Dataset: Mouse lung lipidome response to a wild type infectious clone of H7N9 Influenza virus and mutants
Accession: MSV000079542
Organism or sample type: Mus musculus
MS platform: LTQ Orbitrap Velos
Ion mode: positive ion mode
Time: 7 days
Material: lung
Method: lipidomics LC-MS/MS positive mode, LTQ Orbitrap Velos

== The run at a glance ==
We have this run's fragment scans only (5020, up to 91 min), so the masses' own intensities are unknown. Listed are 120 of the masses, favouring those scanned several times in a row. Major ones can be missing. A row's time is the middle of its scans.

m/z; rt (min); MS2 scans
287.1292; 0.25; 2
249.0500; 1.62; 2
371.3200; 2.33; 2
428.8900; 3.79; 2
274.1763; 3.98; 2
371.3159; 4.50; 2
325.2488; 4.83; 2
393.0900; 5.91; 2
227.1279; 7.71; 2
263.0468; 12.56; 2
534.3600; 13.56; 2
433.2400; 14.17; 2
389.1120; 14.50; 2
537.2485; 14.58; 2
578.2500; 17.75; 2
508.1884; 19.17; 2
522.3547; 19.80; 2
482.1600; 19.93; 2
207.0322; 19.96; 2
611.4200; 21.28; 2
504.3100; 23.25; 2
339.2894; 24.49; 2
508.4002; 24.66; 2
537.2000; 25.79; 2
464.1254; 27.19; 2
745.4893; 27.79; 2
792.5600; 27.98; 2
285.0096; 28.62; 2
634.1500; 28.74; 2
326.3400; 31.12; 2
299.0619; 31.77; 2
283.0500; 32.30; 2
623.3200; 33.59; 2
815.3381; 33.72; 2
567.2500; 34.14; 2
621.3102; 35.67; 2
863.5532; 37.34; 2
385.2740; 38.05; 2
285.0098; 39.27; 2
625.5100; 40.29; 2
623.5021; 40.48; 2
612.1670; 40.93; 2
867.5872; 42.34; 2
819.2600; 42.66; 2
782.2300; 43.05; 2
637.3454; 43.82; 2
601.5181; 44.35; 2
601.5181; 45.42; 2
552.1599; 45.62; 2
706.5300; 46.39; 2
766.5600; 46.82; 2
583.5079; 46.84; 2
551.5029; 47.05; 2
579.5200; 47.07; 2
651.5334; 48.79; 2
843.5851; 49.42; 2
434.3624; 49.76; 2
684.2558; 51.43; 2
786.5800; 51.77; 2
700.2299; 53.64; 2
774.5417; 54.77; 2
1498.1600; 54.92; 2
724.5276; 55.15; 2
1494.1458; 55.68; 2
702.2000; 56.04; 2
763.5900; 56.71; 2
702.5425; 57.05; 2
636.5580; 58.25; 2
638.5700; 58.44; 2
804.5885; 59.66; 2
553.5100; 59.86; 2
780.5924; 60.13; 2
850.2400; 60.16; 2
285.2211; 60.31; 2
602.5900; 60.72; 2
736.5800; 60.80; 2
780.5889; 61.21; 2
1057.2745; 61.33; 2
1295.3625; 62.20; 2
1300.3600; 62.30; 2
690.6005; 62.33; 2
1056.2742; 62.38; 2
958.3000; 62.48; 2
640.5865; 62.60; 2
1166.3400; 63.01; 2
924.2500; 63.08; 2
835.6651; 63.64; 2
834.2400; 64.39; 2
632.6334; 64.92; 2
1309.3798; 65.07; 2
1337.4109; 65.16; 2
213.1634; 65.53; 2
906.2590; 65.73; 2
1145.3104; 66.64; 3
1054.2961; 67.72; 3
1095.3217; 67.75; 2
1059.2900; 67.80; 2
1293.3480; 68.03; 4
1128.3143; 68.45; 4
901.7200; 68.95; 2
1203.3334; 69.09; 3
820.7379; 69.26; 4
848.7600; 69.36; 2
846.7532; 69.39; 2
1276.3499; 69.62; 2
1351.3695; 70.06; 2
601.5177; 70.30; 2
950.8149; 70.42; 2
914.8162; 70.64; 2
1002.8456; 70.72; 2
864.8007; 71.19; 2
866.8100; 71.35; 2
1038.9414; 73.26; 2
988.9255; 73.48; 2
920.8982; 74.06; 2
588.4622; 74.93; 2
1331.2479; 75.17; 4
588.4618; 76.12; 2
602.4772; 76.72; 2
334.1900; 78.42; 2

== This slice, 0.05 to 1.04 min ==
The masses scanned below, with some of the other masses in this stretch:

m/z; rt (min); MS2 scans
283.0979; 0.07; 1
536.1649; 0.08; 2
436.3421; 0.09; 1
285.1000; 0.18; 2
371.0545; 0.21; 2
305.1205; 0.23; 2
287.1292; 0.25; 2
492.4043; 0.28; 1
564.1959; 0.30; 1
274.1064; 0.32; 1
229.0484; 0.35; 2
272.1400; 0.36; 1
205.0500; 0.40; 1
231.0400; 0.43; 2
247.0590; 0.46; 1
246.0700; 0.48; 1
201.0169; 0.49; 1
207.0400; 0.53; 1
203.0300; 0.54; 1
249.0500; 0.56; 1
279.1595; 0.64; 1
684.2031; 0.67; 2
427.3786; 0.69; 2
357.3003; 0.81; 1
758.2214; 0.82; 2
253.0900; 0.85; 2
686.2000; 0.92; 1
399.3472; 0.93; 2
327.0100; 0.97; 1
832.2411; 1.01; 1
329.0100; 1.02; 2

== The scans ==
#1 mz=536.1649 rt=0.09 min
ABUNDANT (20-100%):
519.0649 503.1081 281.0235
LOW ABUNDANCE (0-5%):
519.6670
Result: Likely siloxane background ion. A better scan would help confirm this.

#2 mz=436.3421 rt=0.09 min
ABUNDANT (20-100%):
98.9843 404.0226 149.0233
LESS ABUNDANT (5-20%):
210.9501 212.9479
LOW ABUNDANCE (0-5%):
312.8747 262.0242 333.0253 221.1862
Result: Ion formula probably C26H46NO4+. Some main peaks are unassigned, so the spectrum may be mixed.

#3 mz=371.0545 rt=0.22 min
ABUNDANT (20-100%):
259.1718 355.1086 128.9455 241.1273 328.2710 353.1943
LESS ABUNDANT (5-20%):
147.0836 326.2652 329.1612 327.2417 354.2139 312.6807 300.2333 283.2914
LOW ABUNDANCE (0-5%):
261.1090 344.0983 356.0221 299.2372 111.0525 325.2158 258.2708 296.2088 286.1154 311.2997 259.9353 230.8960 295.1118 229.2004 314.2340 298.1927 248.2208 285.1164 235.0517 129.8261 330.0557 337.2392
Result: Likely metal adduct ion. A better scan would help confirm this.

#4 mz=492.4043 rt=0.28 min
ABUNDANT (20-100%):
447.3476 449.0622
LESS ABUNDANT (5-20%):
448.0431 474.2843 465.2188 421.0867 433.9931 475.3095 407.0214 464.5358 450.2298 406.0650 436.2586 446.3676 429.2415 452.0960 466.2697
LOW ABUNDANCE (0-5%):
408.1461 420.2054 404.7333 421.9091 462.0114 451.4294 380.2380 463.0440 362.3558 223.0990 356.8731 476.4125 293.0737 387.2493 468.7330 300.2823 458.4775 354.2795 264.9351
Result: Ion formula probably C30H54NO4+.

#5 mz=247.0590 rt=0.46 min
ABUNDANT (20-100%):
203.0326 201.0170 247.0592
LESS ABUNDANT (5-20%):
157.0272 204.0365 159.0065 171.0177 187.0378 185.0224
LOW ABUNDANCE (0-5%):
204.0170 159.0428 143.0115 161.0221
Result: Ranked ion formulas (unconfirmed): C7H12N4O4P+, score 0.41. Losses from the precursor: C2H6O to 201.0170.

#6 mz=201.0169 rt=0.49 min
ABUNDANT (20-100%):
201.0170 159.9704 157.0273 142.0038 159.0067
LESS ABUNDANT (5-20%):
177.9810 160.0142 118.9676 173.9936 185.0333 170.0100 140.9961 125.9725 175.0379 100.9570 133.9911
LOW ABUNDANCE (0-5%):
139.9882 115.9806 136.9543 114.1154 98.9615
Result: Losses from the precursor: C2H2O to 159.0067, CO2 to 157.0273, C2H4O2 to 140.9961.

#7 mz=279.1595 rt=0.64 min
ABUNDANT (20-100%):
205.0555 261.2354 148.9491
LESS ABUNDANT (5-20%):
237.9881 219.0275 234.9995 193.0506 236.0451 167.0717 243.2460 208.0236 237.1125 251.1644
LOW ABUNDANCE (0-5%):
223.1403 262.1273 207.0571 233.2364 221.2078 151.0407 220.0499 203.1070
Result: Ion formula probably C16H23O4+. A better scan would help confirm this. Some main peaks are unassigned, so the spectrum may be mixed.

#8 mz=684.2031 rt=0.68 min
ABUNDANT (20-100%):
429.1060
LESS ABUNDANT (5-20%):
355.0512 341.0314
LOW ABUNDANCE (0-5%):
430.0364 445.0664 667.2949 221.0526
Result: Likely siloxane background ion. A better scan would help confirm this.

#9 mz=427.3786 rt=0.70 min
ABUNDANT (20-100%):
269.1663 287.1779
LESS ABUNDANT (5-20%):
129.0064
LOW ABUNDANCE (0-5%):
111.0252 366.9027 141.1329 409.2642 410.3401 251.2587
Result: Ion formula probably C26H51O4+. A better scan would help confirm this. Some main peaks are unassigned, so the spectrum may be mixed.

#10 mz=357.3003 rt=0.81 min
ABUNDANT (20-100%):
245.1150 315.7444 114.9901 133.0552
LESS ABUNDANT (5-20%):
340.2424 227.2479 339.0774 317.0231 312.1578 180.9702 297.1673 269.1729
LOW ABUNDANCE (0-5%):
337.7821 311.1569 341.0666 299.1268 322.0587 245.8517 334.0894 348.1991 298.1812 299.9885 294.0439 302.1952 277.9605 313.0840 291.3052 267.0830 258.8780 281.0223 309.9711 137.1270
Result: Ion formula probably C21H41O4+. A better scan would help confirm this. Some main peaks are unassigned, so the spectrum may be mixed.

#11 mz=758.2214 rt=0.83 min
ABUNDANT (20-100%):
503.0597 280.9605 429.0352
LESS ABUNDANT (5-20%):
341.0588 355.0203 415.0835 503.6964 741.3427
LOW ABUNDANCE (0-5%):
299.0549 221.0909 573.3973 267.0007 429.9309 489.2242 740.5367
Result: Likely siloxane background ion. A better scan would help confirm this.

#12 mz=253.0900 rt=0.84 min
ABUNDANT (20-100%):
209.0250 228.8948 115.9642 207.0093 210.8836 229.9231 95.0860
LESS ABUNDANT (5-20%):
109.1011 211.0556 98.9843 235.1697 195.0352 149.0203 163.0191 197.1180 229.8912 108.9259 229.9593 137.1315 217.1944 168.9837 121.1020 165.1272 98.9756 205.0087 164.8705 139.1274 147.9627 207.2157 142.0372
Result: By mass alone: 121.1020 C9H13+, 109.1011 C8H13+, 95.0860 C7H11+.

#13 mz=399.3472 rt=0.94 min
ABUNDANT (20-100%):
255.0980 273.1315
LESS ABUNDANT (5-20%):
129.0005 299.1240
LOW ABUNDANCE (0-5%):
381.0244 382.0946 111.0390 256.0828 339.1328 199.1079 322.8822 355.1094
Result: The ion is C24H47O4+. A better scan would help confirm this. Some main peaks are unassigned, so the spectrum may be mixed.

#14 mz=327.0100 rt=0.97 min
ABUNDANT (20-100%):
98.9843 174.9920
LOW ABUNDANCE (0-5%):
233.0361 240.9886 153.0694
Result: Ion formula probably C9H19Cl3O4P+.
Candidates for C9H18Cl3O4P [M+H]+, with the chance of each: 0.38 Tris(2-chloropropyl) phosphate, CC(Cl)COP(=O)(OCC(C)Cl)OCC(C)Cl; 0.17 Tris(1-chloro-2-propyl)phosphate, CC(CCl)OP(=O)(OC(C)CCl)OC(C)CCl; 0.06 bis(1-chloropropan-2-yl) 2-chloropropyl phosphate, CC(Cl)COP(=O)(OC(C)CCl)OC(C)CCl; 0.04 1-chloropropan-2-yl bis(2-chloropropyl) phosphate, CC(Cl)COP(=O)(OCC(C)Cl)OC(C)CCl; 0.04 Tris(3-chloropropyl) phosphate, O=P(OCCCCl)(OCCCCl)OCCCCl; 0.31 none of these

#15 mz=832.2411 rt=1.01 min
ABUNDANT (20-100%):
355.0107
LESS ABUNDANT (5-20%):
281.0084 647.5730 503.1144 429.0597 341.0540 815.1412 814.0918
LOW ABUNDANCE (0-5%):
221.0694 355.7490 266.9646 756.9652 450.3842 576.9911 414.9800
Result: Likely siloxane background ion. A better scan would help confirm this.

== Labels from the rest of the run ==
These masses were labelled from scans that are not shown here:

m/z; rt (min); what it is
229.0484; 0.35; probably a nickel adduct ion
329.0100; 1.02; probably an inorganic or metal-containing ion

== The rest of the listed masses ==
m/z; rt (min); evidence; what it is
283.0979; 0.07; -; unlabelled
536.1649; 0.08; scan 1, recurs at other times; probably a siloxane background ion (perhaps background, or a peak's tail)
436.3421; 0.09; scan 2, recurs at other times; tentatively C26H46NO4+ (the spectrum may be mixed) (perhaps background, or a peak's tail)
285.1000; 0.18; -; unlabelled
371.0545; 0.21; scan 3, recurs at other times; probably a metal adduct ion (perhaps background, or a peak's tail)
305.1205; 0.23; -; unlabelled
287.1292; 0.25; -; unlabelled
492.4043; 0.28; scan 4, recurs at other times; tentatively C30H54NO4+ (perhaps background, or a peak's tail)
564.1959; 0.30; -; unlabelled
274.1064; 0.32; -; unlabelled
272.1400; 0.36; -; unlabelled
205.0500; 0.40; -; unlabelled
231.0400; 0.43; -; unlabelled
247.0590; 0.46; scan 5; unlabelled
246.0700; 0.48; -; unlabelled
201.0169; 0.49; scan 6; unlabelled
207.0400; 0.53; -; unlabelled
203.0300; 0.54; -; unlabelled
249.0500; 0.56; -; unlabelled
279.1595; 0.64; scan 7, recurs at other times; tentatively C16H23O4+ (the spectrum may be mixed) (perhaps background, or a peak's tail)
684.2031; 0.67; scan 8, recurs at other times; probably a siloxane background ion (perhaps background, or a peak's tail)
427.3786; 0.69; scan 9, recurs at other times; tentatively C26H51O4+ (the spectrum may be mixed) (perhaps background, or a peak's tail)
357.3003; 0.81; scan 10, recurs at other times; tentatively C21H41O4+ (the spectrum may be mixed) (perhaps background, or a peak's tail)
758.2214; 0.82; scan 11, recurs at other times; probably a siloxane background ion (perhaps background, or a peak's tail)
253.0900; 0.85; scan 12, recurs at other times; unlabelled (perhaps background, or a peak's tail)
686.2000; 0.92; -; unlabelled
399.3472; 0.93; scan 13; probably C24H47O4+ (the spectrum may be mixed)
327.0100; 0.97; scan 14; tentatively C9H19Cl3O4P+
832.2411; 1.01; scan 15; probably a siloxane background ion